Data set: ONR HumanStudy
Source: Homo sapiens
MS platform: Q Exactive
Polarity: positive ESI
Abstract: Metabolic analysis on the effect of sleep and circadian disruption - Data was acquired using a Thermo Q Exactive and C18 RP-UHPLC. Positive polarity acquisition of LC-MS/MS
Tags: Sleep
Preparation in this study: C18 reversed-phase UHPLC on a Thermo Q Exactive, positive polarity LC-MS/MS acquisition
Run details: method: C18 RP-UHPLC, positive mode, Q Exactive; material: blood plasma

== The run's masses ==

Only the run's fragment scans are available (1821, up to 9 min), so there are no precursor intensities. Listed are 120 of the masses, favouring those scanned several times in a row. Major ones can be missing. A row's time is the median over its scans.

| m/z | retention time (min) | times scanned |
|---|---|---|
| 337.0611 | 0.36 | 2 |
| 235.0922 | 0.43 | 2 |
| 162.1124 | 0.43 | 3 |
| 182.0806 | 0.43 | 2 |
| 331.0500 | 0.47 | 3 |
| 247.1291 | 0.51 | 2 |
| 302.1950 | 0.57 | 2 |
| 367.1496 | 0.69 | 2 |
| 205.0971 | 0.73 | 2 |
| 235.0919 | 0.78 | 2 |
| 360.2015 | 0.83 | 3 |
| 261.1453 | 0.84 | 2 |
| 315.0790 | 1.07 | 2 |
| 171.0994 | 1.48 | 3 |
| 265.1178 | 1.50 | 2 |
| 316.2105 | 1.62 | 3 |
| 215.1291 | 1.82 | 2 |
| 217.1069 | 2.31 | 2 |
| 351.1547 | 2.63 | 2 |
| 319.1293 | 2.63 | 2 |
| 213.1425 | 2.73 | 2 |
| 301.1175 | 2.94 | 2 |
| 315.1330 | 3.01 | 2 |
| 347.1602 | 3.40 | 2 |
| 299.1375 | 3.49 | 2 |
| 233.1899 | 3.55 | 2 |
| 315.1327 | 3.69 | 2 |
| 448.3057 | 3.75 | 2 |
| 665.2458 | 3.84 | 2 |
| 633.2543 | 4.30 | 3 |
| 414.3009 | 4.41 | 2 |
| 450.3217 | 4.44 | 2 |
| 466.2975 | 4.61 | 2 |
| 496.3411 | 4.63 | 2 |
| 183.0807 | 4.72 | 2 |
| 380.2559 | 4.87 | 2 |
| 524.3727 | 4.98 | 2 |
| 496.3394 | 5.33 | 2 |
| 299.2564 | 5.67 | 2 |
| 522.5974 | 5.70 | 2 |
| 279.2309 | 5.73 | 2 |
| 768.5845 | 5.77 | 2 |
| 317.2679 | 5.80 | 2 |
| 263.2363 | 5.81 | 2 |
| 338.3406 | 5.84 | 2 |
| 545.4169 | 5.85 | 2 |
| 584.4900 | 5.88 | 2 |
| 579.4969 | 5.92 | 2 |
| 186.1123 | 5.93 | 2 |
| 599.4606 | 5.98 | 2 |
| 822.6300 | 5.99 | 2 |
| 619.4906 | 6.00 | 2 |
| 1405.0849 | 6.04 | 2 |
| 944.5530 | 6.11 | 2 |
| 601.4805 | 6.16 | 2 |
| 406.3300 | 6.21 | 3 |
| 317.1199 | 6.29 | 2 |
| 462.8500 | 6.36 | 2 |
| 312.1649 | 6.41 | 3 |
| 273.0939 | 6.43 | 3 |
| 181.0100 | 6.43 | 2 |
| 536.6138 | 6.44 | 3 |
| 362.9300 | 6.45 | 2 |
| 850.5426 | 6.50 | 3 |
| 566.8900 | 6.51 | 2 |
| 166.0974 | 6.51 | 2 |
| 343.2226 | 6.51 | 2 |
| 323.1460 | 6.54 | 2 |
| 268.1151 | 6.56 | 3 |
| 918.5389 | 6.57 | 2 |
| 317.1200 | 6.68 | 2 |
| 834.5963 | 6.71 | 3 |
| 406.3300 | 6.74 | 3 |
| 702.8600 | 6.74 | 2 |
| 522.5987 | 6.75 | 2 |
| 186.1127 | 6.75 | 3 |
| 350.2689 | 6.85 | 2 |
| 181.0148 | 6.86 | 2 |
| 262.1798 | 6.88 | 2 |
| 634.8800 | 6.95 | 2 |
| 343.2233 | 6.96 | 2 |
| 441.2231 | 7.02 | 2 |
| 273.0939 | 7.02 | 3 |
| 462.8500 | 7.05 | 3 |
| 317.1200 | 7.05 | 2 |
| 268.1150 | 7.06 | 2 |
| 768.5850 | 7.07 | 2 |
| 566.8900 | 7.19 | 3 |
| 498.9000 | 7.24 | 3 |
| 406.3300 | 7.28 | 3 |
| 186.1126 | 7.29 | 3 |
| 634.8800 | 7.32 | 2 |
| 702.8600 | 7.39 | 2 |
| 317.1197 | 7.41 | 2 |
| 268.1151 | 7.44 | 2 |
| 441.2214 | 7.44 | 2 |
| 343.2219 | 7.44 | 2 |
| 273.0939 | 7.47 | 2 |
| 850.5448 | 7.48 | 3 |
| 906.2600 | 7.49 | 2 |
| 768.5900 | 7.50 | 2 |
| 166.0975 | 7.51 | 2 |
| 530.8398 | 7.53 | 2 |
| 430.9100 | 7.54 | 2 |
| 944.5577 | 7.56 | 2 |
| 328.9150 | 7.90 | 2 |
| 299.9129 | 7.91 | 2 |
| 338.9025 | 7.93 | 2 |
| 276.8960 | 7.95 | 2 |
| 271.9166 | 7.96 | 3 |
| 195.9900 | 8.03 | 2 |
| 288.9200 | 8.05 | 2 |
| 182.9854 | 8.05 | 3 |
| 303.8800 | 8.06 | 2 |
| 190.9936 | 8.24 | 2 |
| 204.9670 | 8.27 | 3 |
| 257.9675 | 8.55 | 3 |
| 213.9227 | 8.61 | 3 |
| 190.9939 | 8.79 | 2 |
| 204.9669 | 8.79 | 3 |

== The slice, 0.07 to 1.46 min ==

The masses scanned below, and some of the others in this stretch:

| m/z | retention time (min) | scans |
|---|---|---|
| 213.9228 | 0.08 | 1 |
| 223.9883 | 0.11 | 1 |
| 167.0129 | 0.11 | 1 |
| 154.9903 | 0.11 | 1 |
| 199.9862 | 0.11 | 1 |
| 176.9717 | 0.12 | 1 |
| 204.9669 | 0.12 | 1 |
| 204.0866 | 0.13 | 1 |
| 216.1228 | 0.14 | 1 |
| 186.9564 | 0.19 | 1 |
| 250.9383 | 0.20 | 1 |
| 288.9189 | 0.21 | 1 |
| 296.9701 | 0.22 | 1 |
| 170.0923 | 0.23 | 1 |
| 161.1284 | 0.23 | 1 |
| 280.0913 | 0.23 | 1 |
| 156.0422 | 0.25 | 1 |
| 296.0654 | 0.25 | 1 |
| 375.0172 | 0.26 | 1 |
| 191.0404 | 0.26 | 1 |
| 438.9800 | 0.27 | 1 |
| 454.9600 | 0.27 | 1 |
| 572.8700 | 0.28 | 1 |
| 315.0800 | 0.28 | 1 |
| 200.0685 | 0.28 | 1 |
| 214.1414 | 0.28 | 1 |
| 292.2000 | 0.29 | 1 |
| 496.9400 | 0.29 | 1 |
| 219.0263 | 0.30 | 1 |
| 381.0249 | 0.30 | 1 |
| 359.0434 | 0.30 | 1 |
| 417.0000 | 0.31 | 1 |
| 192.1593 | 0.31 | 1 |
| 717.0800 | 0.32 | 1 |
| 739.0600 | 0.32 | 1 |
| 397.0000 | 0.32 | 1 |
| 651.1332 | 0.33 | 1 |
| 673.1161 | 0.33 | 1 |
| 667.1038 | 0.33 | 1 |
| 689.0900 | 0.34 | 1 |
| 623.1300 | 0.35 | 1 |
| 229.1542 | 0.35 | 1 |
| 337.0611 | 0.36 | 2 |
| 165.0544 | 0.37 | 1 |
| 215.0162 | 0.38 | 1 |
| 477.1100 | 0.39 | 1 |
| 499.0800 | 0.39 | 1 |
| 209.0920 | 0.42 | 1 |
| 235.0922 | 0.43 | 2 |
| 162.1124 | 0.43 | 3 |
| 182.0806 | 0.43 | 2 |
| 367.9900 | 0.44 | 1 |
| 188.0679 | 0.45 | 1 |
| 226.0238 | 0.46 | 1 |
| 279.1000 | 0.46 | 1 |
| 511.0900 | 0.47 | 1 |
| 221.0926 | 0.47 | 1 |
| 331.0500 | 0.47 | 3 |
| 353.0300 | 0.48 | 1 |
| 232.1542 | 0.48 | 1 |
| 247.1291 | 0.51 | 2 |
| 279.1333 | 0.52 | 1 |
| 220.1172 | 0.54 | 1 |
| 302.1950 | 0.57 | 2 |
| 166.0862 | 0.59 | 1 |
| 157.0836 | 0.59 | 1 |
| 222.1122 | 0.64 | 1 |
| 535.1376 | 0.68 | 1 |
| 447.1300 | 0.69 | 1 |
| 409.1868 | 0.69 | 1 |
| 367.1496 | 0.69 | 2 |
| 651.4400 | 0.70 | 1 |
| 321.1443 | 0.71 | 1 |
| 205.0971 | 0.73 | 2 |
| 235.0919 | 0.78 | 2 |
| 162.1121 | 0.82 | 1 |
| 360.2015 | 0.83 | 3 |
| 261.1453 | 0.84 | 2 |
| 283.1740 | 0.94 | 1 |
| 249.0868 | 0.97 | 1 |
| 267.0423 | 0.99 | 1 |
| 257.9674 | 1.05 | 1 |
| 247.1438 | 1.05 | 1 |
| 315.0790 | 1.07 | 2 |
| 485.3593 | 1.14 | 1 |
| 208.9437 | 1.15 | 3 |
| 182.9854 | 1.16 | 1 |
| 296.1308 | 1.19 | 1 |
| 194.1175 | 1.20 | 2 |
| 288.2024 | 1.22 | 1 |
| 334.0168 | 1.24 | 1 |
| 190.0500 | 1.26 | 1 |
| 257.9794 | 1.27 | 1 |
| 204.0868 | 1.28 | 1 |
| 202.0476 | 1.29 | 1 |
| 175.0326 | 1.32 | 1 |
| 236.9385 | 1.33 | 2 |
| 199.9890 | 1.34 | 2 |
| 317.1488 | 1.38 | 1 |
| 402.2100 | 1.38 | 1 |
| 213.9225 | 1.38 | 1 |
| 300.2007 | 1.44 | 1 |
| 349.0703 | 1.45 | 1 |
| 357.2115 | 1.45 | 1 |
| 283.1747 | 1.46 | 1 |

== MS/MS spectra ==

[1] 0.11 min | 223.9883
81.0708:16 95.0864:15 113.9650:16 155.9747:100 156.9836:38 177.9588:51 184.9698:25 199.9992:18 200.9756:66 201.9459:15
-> Reads as inorganic or metal-containing ion. Confidence 0.80.

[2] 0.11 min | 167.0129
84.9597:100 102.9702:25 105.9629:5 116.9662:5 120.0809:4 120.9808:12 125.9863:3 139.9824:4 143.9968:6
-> Reads as inorganic or metal-containing ion. Confidence 0.80.

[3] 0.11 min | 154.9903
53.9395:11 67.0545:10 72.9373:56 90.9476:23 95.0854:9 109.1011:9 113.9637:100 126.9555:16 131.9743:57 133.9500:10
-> Reads as inorganic or metal-containing ion. Confidence 0.80.

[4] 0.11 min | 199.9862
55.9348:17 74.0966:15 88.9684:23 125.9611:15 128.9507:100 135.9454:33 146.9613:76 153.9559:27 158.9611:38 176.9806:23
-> Reads as inorganic or metal-containing ion. Confidence 0.80.

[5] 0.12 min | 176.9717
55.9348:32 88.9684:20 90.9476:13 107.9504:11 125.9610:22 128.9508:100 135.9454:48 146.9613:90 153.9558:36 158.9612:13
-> Reads as inorganic or metal-containing ion. Confidence 0.80.

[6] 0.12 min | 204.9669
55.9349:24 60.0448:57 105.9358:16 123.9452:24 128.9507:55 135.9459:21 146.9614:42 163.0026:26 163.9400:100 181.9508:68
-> Reads as inorganic or metal-containing ion. Confidence 0.80.

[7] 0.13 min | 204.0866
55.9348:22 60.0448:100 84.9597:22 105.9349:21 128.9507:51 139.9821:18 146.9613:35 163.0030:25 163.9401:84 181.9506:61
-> Best ion formula, uncertain: C8H14NO5+. This spectrum alone may not be enough to confirm it. Some main peaks are unassigned, so the spectrum may be mixed.

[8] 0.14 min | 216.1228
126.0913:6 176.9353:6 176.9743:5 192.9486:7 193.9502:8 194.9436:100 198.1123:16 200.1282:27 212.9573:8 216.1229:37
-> Best ion formula, uncertain: C10H18NO4+. A better scan would help confirm this. Some main peaks are unassigned, so the spectrum may be mixed.

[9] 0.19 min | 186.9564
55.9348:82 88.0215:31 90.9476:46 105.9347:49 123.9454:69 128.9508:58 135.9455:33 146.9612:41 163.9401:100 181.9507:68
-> Reads as inorganic or metal-containing ion. Confidence 0.80.

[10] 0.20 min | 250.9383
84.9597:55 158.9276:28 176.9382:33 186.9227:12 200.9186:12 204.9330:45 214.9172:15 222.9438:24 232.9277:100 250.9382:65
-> Reads as inorganic or metal-containing ion. Confidence 0.80.

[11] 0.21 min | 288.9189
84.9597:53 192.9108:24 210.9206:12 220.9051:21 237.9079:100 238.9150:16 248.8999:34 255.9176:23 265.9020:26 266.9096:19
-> Reads as inorganic or metal-containing ion. Confidence 0.80.

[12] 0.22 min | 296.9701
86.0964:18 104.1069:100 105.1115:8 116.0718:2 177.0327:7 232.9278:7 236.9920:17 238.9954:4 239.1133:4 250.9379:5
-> Reads as inorganic or metal-containing ion. A better scan would help confirm this. Confidence 0.76.

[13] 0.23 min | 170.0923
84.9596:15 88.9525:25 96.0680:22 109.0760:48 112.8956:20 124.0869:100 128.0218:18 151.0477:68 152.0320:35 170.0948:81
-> Neutral losses: CH2O2 to 124.0869. Fragments with one fitting formula: 109.0760 C6H9N2+.

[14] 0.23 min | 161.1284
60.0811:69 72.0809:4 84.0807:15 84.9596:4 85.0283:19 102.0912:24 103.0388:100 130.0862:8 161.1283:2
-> Best ion formula, uncertain: C7H17N2O2+. Confidence 0.59.
Peaks: 60.0811 C3H10N+; 84.0807 C5H10N+ loss of C2H7NO2; 85.0283 C4H5O2+; 102.0912 C5H12NO+ loss of C2H5NO; 130.0862 C6H12NO2+ loss of CH5N; 161.1283 precursor

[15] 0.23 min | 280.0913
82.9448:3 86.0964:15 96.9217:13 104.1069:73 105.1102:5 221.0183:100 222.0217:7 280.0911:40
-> [M+Na]+ of C8H20NO6P: Glycero-3-phosphocholine, C[N+](C)(C)CCOP(=O)([O-])OCC(O)CO. Confidence 0.97. Likely class: Glycerophospholipids.
Chance of each structure for C8H20NO6P [M+Na]+: Glycero-3-phosphocholine, C[N+](C)(C)CCOP(=O)([O-])OCC(O)CO 97%; not listed 3%
Peaks: 86.0964 C5H12N+; 104.1069 C5H14NO+ choline; 221.0183 C5H11NaO6P+ from *CCOP(=O)([O-])OCC(O)CO; 280.0911 precursor

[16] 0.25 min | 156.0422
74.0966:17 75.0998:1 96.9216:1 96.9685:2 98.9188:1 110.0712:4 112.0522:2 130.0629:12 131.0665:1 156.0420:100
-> Neutral losses: CO2 to 112.0522.

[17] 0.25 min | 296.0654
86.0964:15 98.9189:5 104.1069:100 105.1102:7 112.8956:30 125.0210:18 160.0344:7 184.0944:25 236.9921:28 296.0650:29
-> Comes out with scan 15, and together they fit one molecule, C8H20NO6P, as [M+Na]+ there and [M+K]+ here. [M+K]+ of C8H20NO6P; best candidate, uncertain: Glycero-3-phosphocholine, C[N+](C)(C)CCOP(=O)([O-])OCC(O)CO. Another ion of the same compound would help confirm this. Confidence 0.56.
Peaks: 86.0964 C5H12N+; 104.1069 C5H14NO+; 236.9921 C5H11KO6P+ loss of C3H9N; 296.0650 precursor

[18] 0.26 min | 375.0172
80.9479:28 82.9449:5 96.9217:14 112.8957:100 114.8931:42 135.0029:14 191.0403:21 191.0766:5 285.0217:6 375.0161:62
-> Reads as inorganic or metal-containing ion. Confidence 0.80.

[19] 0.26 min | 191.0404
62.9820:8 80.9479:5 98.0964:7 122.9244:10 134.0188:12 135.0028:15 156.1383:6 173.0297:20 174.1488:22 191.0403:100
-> Neutral losses: H2O to 173.0297.

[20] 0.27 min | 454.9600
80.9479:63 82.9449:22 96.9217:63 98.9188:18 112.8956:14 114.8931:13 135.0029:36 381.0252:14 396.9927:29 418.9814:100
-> Reads as inorganic or metal-containing ion. Confidence 0.80.

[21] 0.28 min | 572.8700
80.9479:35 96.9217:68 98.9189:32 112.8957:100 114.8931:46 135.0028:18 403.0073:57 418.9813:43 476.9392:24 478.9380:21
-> Reads as inorganic or metal-containing ion. Confidence 0.80.

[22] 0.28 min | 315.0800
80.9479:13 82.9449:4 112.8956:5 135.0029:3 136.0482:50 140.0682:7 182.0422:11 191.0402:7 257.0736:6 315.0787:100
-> [M+Na]+ of C10H16N2O8, probably EDTA, O=C(O)CN(CCN(CC(=O)O)CC(=O)O)CC(=O)O. Confidence 0.83. Likely class: Carboxylic acids and derivatives.
Chance of each structure for C10H16N2O8 [M+Na]+: EDTA, O=C(O)CN(CCN(CC(=O)O)CC(=O)O)CC(=O)O 83%; O=CC(O)N(CCN(CC(=O)O)CC(=O)O)CC(=O)O 3%; not listed 14%
Peaks: 135.0029 C2H3N2O5+; 140.0682 C5H11NNaO2+; 182.0422 C6H9NNaO4+; 257.0736 C8H14N2NaO6+ loss of C2H2O2; 315.0787 precursor

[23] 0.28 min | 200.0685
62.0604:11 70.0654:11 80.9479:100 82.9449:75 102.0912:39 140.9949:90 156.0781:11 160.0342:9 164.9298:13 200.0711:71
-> Neutral losses: CO2 to 156.0781, C3H9N to 140.9949, H3PO4 to 102.0912. Fragments with one fitting formula: 70.0654 C4H8N+, 62.0604 C2H8NO+.

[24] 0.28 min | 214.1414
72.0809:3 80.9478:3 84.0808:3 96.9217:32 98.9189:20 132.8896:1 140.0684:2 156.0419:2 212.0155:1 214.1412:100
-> Composition C9H21NNaO3+; not identified further. Another ion of the same compound would help confirm this.

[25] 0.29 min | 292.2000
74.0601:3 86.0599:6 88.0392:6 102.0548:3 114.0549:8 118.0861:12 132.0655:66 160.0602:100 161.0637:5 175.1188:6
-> Best ion formula, uncertain: C14H27N3NaO2+. Another ion of the same compound would help confirm this. Confidence 0.64.
Peaks: 86.0599 C4H8NO+; 88.0392 C3H6NO2+; 114.0549 C5H8NO2+; 118.0861 C5H12NO2+

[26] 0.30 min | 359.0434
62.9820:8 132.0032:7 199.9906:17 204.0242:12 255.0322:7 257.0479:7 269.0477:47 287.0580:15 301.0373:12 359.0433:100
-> Ranked ion formulas (unconfirmed): C15H11N4O5S+, score 0.10.

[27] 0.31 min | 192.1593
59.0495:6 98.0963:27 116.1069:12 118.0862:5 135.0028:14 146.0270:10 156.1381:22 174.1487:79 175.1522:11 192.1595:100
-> [M+H]+ of C9H21NO3. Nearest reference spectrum Triisopropanolamine, CC(O)CN(CC(C)O)CC(C)O; the fit is partial, so an isomer is as likely.
Peaks: 59.0495 C3H7O+; 98.0963 C6H12N+; 116.1069 C6H14NO+ loss of C3H8O2; 156.1381 C9H18NO+ loss of 2 H2O; 174.1487 C9H20NO2+ loss of H2O; 192.1595 precursor

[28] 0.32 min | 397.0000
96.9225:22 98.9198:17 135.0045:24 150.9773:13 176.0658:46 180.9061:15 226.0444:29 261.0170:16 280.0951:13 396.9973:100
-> Reads as inorganic or metal-containing ion. A better scan would help confirm this. Confidence 0.71.

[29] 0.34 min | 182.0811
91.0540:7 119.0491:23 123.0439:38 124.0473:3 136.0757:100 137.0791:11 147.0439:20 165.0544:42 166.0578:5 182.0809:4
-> Level 2: Tyrosine | C9H11NO3 | [M+H]+ | NC(Cc1ccc(O)cc1)C(=O)O. Compound class: Organic acids and derivatives > Carboxylic acids and derivatives.
Peaks: 91.0540 C7H7+ loss of C2H5NO3; 119.0491 C8H7O+ loss of CH5NO2; 123.0439 C7H7O2+ loss of C2H5NO; 136.0757 C8H10NO+ loss of CH2O2; 147.0439 C9H7O2+ loss of H2O + NH3; 165.0544 C9H9O3+ loss of NH3; 182.0809 precursor

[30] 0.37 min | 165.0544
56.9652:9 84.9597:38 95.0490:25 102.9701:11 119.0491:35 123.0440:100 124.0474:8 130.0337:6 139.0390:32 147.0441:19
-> Comes out with scan 29, and together they fit one molecule, C9H11NO3, as [M+H]+ there and [M+H-NH3]+ here. So this ion is probably C9H9O3+.
Peaks: 95.0490 C6H7O+ loss of C3H2O2; 119.0491 C8H7O+ loss of CH2O2; 123.0440 C7H7O2+ loss of C2H2O; 139.0390 C7H7O3+ loss of C2H2; 147.0441 C9H7O2+ loss of H2O

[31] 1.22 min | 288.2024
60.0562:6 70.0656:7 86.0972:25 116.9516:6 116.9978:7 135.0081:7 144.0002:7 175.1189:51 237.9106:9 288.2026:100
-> Ion C12H26N5O3+, likely [M+H]+ of C12H25N5O3; structure open. Confidence 0.72. Likely class: Carboxylic acids and derivatives.
Chance of each structure for C12H25N5O3 [M+H]+: isoleucylarginine, CCC(C)C(N)C(=O)NC(CCCN=C(N)N)C(=O)O 16%; LR dipeptide, CC(C)CC(N)C(=O)NC(CCCN=C(N)N)C(=O)O 9%; not listed 75%
Peaks: 70.0656 C4H8N+; 86.0972 C5H12N+; 175.1189 C6H15N4O2+; 288.2026 precursor

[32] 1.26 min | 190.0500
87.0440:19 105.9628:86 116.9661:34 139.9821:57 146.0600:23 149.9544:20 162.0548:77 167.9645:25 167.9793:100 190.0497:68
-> Composition C10H8NO3+; not identified further. A better scan would help confirm this. Some main peaks are unassigned, so the spectrum may be mixed.

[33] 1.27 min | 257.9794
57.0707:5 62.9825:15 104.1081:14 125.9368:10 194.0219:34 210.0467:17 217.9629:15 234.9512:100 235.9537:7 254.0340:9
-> Neutral losses: C5H8O4 to 125.9368. Fragments with one fitting formula: 57.0707 C4H9+.

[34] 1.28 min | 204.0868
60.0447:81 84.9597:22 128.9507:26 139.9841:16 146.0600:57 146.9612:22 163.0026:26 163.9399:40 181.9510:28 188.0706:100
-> Best ion formula, uncertain: C8H14NO5+. This spectrum alone may not be enough to confirm it. Some main peaks are unassigned, so the spectrum may be mixed.

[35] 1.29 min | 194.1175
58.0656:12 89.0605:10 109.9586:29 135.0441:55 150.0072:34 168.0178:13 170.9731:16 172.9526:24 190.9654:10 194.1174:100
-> Best ion formula, uncertain: C11H16NO2+.

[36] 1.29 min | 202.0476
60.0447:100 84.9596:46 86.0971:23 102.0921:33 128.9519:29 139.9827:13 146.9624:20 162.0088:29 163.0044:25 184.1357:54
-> Composition C9H9NNaO3+; not identified further. Another ion of the same compound would help confirm this. Some main peaks are unassigned, so the spectrum may be mixed.

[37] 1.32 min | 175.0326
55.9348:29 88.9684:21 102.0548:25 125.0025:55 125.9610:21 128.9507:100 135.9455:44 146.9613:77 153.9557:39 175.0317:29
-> No annotation.

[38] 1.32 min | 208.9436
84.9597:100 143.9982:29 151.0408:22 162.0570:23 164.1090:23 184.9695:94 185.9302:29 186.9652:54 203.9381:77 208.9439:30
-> Reads as inorganic or metal-containing ion. Confidence 0.80.

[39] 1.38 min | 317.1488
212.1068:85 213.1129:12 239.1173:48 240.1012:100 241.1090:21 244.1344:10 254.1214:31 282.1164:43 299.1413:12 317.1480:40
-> Best ion formula, uncertain: C17H21N2O4+. Confidence 0.66.
Peaks: 212.1068 C14H14NO+; 239.1173 C15H15N2O+ loss of C2H6O3; 240.1012 C15H14NO2+ loss of C2H7NO2; 241.1090 C15H15NO2+•; 244.1344 C15H18NO2+ loss of C2H3NO2; 317.1480 precursor

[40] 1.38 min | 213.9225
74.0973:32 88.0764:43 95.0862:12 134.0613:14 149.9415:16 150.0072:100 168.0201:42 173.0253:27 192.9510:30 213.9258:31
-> Reads as inorganic or metal-containing ion. A better scan would help confirm this. Confidence 0.78.

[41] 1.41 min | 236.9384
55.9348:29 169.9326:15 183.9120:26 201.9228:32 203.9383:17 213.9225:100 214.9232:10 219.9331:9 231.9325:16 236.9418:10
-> Reads as inorganic or metal-containing ion. Confidence 0.80.

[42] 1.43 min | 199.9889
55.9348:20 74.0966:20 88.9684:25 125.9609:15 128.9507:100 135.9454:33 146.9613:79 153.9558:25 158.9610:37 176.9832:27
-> Reads as inorganic or metal-containing ion. Confidence 0.80.

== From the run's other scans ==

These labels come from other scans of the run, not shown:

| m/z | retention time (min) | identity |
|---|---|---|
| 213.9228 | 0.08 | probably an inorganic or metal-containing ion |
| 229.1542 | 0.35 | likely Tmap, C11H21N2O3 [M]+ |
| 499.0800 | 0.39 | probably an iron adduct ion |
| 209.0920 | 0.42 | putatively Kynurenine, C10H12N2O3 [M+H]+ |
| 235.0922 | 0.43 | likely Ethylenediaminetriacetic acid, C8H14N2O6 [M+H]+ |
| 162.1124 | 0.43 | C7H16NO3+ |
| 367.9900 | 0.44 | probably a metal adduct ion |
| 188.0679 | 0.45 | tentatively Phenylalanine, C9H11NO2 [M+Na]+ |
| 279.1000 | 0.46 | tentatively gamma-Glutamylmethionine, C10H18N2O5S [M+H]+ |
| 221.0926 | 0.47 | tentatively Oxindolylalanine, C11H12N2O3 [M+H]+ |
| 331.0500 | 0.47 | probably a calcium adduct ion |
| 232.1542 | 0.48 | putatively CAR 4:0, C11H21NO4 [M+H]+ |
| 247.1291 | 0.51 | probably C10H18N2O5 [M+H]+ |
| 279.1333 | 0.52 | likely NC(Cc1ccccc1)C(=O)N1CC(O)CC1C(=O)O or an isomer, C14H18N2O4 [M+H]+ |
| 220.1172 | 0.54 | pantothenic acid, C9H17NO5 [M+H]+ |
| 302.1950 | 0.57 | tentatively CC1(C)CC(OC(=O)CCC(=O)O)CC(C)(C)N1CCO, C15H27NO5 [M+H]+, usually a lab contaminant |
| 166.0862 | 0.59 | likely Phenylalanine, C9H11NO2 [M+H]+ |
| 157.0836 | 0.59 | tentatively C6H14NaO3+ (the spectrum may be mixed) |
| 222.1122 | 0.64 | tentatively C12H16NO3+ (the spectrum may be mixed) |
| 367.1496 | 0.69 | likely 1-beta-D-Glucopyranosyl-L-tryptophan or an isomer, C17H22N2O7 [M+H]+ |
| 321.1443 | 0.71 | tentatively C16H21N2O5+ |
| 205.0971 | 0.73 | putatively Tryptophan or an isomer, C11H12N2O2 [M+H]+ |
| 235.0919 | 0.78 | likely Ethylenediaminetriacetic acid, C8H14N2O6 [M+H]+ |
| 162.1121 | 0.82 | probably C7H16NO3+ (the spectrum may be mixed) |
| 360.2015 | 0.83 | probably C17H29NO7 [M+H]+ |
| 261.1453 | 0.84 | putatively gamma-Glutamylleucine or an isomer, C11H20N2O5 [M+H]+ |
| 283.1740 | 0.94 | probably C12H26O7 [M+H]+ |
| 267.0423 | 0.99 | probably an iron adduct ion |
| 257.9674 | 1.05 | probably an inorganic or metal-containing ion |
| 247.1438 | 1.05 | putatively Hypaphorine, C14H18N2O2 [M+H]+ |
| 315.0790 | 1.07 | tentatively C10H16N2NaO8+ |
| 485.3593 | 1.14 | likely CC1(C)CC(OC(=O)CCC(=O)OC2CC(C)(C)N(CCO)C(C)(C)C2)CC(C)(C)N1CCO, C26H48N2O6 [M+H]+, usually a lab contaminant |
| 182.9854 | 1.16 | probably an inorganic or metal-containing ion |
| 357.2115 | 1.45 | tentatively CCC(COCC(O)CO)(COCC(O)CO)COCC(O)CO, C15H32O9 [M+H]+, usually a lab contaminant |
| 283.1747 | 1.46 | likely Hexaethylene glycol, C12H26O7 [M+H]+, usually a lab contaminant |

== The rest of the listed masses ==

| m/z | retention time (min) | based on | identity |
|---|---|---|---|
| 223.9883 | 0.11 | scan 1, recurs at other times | probably an inorganic or metal-containing ion (perhaps background, or a peak's tail) |
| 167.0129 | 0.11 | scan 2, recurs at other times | probably an inorganic or metal-containing ion (perhaps background, or a peak's tail) |
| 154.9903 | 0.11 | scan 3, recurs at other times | probably an inorganic or metal-containing ion (perhaps background, or a peak's tail) |
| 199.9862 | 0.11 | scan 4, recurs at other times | probably an inorganic or metal-containing ion (perhaps background, or a peak's tail) |
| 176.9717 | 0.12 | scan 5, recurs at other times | probably an inorganic or metal-containing ion (perhaps background, or a peak's tail) |
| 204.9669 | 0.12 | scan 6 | probably an inorganic or metal-containing ion |
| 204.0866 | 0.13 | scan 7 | tentatively C8H14NO5+ (the spectrum may be mixed) |
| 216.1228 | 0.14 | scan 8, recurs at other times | tentatively C10H18NO4+ (the spectrum may be mixed) (perhaps background, or a peak's tail) |
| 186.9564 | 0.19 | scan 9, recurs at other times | probably an inorganic or metal-containing ion (perhaps background, or a peak's tail) |
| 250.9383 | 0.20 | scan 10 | probably an inorganic or metal-containing ion |
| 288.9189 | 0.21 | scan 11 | probably an inorganic or metal-containing ion |
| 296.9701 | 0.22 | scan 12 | probably an inorganic or metal-containing ion |
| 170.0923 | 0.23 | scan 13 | unknown |
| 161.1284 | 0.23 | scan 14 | tentatively C7H17N2O2+ |
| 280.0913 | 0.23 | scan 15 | Glycero-3-phosphocholine, C8H20NO6P [M+Na]+ |
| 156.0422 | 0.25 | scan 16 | unknown |
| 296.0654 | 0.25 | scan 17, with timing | probably [M+K]+ of the molecule that gives 280.0913 (Glycero-3-phosphocholine) |
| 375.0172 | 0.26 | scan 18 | probably an inorganic or metal-containing ion |
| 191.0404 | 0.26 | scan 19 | unknown |
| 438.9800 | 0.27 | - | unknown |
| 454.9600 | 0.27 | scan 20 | probably an inorganic or metal-containing ion |
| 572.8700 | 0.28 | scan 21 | probably an inorganic or metal-containing ion |
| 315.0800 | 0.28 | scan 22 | likely EDTA, C10H16N2O8 [M+Na]+, usually a lab contaminant |
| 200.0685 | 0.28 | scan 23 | unknown |
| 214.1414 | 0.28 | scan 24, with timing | probably [M+Na]+ of the molecule that gives 192.1593 (tentatively Triisopropanolamine or an isomer), usually a lab contaminant |
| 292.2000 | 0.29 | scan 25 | tentatively C14H27N3NaO2+ |
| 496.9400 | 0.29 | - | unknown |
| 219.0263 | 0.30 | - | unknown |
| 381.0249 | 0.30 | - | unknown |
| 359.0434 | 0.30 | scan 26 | unknown |
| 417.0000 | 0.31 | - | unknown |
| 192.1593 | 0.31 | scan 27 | tentatively Triisopropanolamine or an isomer, C9H21NO3 [M+H]+, usually a lab contaminant |
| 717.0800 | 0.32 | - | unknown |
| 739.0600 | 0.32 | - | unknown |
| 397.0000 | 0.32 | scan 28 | probably an inorganic or metal-containing ion |
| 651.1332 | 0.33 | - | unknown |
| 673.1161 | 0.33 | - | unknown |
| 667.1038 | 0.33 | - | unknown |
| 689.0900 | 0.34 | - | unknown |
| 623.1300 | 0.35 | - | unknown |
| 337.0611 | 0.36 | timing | probably [M+2Na-H]+ of the molecule that gives 315.0800 (likely EDTA), usually a lab contaminant |
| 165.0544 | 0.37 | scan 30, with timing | probably [M+H-NH3]+ of the molecule that gives 182.0806 (putatively Tyrosine) |
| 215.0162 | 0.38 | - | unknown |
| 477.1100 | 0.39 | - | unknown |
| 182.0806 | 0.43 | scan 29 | putatively Tyrosine, C9H11NO3 [M+H]+ |
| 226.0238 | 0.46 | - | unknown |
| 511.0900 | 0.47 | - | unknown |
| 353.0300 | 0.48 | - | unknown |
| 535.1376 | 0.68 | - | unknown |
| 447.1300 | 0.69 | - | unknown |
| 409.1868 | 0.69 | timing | probably [2M+H]+ of the molecule that gives 205.0971 (putatively Tryptophan or an isomer) |
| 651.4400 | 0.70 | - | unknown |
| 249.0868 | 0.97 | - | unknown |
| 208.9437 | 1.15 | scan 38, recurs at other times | probably an inorganic or metal-containing ion (perhaps background, or a peak's tail) |
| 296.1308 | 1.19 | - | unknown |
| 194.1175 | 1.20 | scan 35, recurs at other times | tentatively C11H16NO2+ (perhaps background, or a peak's tail) |
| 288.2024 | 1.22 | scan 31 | probably C12H25N5O3 [M+H]+ |
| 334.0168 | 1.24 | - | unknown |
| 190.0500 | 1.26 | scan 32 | probably C10H8NO3+ (the spectrum may be mixed) |
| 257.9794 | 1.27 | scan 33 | unknown |
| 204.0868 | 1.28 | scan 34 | tentatively C8H14NO5+ (the spectrum may be mixed) |
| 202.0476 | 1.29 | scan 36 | probably C9H9NNaO3+ (the spectrum may be mixed) |
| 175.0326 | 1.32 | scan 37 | unknown |
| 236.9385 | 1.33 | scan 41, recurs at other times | probably an inorganic or metal-containing ion (perhaps background, or a peak's tail) |
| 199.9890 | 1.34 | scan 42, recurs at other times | probably an inorganic or metal-containing ion (perhaps background, or a peak's tail) |
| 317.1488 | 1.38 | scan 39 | tentatively C17H21N2O4+ |
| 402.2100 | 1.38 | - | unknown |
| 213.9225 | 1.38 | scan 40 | probably an inorganic or metal-containing ion |
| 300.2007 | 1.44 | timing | probably [M+NH4]+ of the molecule that gives 283.1747 (likely Hexaethylene glycol), usually a lab contaminant |
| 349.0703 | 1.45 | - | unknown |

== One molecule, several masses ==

- At 0.23 min, 2 masses probably come from one molecule, Glycero-3-phosphocholine (C8H20NO6P): 280.0913 [M+Na]+ and 296.0654 [M+K]+.
- At 0.28 min, 2 masses probably come from one molecule, likely EDTA (C10H16N2O8), usually a lab contaminant: 315.0800 [M+Na]+ and 337.0611 [M+2Na-H]+.
- At 0.31 min, 2 masses probably come from one molecule, tentatively Triisopropanolamine or an isomer (C9H21NO3), usually a lab contaminant: 192.1593 [M+H]+ and 214.1414 [M+Na]+.
- At 0.43 min, 2 masses probably come from one molecule, putatively Tyrosine (C9H11NO3): 182.0806 [M+H]+ and 165.0544 [M+H-NH3]+.
- At 0.73 min, 2 masses probably come from one molecule, putatively Tryptophan or an isomer (C11H12N2O2): 205.0971 [M+H]+ and 409.1868 [2M+H]+.
- At 1.46 min, 2 masses probably come from one molecule, likely Hexaethylene glycol (C12H26O7), usually a lab contaminant: 283.1747 [M+H]+ and 300.2007 [M+NH4]+.